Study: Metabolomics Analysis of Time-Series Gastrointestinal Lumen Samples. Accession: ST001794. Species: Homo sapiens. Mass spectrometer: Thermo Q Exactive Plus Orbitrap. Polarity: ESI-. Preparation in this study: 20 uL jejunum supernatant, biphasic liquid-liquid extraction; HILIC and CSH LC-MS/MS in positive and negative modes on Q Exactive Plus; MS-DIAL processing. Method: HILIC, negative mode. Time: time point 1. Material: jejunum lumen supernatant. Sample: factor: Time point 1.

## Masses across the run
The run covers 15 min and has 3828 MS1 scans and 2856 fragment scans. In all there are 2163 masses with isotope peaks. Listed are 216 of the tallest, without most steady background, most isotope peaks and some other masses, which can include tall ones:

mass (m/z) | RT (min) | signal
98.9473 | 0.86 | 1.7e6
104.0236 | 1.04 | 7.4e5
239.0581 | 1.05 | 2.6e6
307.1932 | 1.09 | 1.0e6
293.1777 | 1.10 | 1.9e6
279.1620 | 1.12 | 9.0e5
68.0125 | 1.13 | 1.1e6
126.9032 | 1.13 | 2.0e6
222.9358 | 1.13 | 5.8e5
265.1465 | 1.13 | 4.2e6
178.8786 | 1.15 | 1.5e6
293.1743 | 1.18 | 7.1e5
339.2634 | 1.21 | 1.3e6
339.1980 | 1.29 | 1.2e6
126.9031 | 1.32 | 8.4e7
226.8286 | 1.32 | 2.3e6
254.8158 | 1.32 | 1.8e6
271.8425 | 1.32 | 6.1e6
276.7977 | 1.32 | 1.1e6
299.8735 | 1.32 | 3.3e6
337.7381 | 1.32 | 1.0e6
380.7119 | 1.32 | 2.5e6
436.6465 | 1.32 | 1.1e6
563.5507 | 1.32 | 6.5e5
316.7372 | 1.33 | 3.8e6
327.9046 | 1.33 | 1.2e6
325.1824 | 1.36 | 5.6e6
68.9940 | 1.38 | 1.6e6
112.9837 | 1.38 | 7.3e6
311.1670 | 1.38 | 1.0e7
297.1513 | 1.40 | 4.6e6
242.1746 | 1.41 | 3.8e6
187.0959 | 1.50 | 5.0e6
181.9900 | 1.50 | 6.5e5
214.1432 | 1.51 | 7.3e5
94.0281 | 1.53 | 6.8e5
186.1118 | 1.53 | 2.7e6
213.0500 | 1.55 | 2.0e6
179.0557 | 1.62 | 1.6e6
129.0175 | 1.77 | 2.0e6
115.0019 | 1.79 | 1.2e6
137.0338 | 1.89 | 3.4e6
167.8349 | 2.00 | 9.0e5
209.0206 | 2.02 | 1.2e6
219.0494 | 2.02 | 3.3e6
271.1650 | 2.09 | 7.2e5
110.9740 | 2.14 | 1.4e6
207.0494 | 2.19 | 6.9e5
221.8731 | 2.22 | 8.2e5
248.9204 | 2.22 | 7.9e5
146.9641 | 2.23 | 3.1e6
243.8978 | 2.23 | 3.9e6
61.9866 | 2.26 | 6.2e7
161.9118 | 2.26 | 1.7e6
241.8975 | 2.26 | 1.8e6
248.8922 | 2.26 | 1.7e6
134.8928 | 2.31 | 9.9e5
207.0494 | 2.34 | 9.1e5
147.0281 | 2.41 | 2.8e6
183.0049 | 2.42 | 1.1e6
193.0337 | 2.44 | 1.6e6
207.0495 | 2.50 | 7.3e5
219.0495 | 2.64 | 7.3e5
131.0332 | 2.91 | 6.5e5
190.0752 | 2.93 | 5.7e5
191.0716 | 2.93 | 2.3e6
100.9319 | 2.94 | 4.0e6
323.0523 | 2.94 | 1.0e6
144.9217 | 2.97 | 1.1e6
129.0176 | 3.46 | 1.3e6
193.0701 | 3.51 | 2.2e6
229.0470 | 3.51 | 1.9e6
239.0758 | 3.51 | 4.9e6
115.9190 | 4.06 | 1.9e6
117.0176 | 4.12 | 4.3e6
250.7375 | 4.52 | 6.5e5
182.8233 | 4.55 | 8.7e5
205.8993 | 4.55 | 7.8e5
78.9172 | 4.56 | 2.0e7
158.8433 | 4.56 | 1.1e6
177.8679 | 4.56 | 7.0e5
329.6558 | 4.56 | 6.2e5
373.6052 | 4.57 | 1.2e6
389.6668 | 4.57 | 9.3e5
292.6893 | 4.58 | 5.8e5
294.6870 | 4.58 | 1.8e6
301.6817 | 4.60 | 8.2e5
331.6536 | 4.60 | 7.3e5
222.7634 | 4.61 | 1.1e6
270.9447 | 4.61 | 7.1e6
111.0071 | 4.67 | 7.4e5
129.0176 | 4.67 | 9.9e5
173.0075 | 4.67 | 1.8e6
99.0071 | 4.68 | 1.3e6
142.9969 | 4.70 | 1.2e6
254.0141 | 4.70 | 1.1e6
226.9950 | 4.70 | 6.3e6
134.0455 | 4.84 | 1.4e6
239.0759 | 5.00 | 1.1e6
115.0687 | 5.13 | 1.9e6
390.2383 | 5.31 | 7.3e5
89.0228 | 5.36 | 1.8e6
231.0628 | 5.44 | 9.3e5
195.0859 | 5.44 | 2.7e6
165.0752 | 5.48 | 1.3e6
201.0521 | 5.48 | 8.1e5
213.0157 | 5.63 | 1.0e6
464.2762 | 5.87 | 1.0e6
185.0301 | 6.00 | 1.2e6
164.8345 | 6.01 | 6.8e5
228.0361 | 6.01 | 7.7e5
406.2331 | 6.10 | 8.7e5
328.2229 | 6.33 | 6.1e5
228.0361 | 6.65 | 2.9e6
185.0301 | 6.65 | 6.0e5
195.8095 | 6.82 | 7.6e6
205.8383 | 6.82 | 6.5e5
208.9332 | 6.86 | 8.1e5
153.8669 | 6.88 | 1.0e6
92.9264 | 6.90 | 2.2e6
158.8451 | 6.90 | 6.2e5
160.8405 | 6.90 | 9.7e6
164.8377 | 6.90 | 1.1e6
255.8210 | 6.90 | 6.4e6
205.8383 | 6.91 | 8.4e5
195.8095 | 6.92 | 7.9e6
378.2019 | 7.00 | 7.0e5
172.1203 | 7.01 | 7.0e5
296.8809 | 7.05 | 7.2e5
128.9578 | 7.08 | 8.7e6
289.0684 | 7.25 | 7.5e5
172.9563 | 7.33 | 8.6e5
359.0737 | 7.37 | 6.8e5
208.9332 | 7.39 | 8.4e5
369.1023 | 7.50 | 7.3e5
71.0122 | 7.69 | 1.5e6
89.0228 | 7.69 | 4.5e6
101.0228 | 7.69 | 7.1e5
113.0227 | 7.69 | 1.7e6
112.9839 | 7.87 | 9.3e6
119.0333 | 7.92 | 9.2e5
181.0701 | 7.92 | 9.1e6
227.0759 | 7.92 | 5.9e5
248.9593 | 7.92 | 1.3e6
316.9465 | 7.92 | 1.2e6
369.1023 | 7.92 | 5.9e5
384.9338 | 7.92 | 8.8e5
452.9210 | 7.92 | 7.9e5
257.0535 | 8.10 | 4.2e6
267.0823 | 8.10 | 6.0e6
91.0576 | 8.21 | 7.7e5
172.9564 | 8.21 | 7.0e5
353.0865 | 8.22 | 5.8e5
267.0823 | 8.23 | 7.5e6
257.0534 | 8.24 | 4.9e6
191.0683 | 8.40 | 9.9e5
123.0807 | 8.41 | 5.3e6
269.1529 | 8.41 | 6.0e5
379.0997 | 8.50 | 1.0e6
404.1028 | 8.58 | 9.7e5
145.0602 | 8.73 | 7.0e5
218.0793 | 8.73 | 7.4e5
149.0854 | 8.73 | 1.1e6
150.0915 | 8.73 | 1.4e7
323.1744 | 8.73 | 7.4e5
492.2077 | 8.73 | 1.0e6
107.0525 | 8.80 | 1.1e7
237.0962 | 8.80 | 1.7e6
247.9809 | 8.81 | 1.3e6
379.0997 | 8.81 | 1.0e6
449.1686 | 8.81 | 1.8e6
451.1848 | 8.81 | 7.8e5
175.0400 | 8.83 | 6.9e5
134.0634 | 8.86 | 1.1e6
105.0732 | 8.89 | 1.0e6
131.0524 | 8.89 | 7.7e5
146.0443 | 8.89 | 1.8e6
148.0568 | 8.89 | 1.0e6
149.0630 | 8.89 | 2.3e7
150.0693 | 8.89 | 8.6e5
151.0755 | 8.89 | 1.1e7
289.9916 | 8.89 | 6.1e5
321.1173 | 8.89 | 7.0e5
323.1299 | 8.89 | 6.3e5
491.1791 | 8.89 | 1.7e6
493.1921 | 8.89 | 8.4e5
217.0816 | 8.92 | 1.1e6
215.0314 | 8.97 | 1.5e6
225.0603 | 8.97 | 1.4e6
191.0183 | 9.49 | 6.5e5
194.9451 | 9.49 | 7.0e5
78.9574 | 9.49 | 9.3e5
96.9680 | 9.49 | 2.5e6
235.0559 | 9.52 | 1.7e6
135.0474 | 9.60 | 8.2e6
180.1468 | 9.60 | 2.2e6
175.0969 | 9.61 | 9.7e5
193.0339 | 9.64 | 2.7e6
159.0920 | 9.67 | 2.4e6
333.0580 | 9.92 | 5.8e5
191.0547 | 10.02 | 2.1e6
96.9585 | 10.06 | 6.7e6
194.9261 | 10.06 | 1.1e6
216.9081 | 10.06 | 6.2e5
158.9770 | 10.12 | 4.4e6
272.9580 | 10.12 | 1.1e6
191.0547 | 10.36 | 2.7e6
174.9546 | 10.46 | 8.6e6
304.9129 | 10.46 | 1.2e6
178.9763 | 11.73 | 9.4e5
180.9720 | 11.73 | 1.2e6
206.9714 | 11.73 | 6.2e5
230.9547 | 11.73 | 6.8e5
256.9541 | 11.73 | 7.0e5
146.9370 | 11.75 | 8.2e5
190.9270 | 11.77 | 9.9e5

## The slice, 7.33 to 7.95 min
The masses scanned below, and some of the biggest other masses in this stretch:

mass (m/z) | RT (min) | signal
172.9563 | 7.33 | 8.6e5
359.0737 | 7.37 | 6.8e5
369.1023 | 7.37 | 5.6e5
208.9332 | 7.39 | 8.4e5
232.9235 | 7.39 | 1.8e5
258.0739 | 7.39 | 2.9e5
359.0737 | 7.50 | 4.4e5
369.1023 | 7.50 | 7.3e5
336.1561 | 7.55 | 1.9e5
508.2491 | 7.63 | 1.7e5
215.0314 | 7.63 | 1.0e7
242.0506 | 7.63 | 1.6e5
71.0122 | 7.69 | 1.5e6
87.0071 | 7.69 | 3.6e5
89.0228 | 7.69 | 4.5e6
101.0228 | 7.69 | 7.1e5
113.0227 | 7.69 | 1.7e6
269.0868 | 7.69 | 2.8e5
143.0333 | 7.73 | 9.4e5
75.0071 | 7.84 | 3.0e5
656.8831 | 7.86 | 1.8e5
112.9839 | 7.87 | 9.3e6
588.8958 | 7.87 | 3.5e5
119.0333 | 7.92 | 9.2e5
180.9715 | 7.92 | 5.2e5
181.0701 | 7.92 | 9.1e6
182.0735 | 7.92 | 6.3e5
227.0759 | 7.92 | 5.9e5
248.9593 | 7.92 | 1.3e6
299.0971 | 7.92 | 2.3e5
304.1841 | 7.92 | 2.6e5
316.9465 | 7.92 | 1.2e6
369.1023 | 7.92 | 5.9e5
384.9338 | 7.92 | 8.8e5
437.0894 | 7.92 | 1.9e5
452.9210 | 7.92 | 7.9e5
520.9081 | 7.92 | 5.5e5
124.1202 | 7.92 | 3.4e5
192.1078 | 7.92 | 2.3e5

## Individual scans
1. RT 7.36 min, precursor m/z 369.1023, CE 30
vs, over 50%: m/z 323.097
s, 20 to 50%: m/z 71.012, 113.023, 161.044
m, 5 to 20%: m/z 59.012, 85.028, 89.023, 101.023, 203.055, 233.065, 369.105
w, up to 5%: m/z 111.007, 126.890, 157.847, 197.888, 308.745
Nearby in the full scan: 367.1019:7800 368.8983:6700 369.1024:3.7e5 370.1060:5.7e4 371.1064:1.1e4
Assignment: Composition C13H21O12-; not identified further. Estimated probability 1.00.
Fragment ions:
323.097 = C12H19O10- loss of CH2O2
233.065 = C9H13O7-
203.055 = C8H11O6-
161.044 = C6H9O5-
113.023 = C5H5O3-
111.007 = C5H3O3-
101.023 = C4H5O3-
89.023 = C3H5O3-
85.028 = C4H5O2-
71.012 = C3H3O2-
59.012 = C2H3O2-

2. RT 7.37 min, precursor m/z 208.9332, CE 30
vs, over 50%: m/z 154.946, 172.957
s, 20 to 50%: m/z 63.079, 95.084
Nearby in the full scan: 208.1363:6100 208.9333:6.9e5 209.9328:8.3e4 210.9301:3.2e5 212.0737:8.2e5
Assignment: Likely inorganic or metal-containing ion. Estimated probability 0.65.

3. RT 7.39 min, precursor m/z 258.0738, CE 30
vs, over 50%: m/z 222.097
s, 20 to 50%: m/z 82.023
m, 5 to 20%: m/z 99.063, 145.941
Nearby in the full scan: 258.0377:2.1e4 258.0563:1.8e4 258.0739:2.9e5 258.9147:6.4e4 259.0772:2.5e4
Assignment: Likely formula C8H17NO6 ([M+Cl]-, ion C8H17ClNO6-). This ion alone may not settle the call. Estimated probability 0.91.
Fragment ions:
222.097 = C8H16NO6- loss of HCl

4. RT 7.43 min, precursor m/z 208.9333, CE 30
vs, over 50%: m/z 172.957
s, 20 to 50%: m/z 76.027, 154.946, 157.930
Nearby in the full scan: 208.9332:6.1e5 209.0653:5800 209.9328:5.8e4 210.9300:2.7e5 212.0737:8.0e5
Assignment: Likely inorganic or metal-containing ion. Estimated probability 0.65.

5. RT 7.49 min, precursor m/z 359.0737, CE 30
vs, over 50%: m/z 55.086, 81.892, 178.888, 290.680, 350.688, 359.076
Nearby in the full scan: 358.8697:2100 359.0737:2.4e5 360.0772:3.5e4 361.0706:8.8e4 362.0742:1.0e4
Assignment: Likely inorganic or metal-containing ion. Estimated probability 0.65.

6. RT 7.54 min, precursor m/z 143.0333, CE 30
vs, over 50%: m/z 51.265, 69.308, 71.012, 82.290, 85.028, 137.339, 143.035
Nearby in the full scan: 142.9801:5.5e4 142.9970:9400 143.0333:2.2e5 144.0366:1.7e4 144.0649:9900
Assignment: Composition C6H7O4-; not identified further. This scan alone may not settle the call.

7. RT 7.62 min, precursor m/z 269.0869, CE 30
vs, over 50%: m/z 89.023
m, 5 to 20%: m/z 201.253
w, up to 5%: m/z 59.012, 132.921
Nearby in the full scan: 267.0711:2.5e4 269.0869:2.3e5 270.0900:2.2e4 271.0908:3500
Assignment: Tentative composition C9H17O9-. Estimated probability 0.85.
Fragment ions:
89.023 = C3H5O3-
59.012 = C2H3O2-
Possible structures for C9H18O9 [M-H]- (probability):
CC(O)C(=O)OC(O)C(O)C(O)C(O)C(O)CO 0.11
other 0.89

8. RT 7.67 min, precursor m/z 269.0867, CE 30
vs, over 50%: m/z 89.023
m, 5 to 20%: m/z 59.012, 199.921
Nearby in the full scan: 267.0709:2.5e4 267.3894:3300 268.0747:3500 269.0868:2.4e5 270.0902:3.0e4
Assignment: Tentative composition C9H17O9-. This scan alone may not settle the call. Estimated probability 0.82.
Fragment ions:
89.023 = C3H5O3-

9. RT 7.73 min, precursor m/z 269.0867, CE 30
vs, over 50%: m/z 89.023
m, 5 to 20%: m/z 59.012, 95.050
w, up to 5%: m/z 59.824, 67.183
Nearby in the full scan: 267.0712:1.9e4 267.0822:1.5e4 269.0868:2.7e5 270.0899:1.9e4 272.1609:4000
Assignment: Tentative composition C9H17O9-. Estimated probability 0.84.
Fragment ions:
95.050 = C6H7O-
89.023 = C3H5O3-
59.012 = C2H3O2-

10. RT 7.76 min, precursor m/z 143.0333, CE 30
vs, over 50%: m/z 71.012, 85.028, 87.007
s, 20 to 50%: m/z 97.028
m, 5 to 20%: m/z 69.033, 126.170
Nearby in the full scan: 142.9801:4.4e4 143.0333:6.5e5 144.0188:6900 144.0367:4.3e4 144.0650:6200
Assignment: Composition C6H7O4-; not identified further. Estimated probability 1.00.
Fragment ions:
97.028 = C5H5O2- loss of CH2O2
87.007 = C3H3O3- loss of C3H4O
85.028 = C4H5O2- loss of C2H2O2
71.012 = C3H3O2- loss of C3H4O2
69.033 = C4H5O- loss of C2H2O3

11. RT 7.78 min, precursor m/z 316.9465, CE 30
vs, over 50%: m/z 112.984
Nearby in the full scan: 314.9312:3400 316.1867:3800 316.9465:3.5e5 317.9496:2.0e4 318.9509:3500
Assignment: Probably not a sample metabolite as such: salt cluster ion, C5H5O10Na4-. This scan alone may not settle the call. Estimated probability 0.88.

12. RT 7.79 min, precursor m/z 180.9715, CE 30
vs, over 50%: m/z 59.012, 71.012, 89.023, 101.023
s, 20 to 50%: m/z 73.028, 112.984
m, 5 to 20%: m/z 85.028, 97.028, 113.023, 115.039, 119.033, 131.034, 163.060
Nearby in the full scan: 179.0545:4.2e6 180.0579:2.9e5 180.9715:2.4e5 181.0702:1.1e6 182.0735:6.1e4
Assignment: Likely inorganic or metal-containing ion. This scan alone may not settle the call. Estimated probability 0.76. The spectrum may be mixed.

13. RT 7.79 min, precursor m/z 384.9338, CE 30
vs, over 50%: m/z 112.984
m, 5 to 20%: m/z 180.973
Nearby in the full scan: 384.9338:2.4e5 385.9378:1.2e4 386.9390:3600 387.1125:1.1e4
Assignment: Probably not a sample metabolite as such: salt cluster ion, C6O6F9Na2-. Estimated probability 0.96.

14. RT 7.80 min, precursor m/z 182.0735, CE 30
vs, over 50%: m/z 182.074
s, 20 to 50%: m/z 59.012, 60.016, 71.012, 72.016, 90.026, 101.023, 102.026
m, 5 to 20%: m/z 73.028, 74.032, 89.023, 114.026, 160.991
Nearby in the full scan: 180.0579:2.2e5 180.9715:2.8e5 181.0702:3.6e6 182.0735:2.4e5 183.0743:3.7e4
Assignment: Tentative composition C6H13O6-. The selected precursor is its M+1 isotope peak.

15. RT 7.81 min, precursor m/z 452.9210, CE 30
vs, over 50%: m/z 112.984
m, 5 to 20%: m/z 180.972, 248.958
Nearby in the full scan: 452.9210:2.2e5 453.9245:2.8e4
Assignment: Likely inorganic or metal-containing ion. Estimated probability 0.80.

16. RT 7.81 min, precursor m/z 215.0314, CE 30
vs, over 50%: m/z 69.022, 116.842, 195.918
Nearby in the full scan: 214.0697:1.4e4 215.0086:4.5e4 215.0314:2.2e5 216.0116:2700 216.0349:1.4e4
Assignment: Tentative composition C5H12O7P-.

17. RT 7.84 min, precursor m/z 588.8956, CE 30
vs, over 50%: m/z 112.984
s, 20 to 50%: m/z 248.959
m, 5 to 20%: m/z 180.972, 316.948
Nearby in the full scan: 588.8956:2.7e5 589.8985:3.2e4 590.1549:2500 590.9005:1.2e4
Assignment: Likely inorganic or metal-containing ion. Estimated probability 0.80.

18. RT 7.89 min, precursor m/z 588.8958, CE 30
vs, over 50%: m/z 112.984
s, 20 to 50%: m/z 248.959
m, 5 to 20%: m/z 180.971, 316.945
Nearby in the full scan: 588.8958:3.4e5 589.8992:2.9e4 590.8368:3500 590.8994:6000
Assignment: Likely inorganic or metal-containing ion. Estimated probability 0.80.

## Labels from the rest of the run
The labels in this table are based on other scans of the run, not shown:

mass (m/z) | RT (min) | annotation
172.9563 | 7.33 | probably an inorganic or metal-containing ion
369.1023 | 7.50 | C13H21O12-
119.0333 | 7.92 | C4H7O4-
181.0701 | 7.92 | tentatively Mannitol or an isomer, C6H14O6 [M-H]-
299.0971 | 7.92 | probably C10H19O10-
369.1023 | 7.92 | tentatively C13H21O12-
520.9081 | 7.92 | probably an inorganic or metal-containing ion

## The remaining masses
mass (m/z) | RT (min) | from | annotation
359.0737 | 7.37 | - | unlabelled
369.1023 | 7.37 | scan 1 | C13H21O12-
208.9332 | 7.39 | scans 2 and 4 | probably an inorganic or metal-containing ion
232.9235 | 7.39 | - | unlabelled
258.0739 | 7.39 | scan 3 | probably C8H17NO6 [M+Cl]-
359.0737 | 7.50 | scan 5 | probably an inorganic or metal-containing ion
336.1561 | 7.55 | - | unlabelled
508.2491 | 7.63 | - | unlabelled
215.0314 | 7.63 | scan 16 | tentatively C5H12O7P-
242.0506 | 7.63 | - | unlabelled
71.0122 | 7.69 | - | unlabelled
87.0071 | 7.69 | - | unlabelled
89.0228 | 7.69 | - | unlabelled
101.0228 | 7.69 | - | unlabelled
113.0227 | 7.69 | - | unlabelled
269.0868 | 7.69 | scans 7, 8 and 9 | tentatively C9H17O9-
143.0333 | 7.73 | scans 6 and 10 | probably C6H7O4-
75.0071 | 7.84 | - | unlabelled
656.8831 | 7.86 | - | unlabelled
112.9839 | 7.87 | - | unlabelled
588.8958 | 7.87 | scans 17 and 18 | probably an inorganic or metal-containing ion
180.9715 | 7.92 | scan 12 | probably an inorganic or metal-containing ion
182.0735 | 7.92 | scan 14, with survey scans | probably an isotope peak of 181.0701
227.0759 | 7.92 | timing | probably [M+HCOO]- of the molecule that gives 181.0701 (tentatively Mannitol or an isomer)
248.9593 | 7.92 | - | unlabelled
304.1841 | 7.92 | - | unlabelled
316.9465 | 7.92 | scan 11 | probably a salt cluster ion
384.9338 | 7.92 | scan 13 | probably a salt cluster ion
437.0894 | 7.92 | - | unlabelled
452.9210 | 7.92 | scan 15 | probably an inorganic or metal-containing ion
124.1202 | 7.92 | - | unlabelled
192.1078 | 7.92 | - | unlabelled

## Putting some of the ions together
- At 7.92 min, 2 masses probably come from one molecule, tentatively Mannitol or an isomer (C6H14O6): 181.0701 [M-H]- and 227.0759 [M+HCOO]-.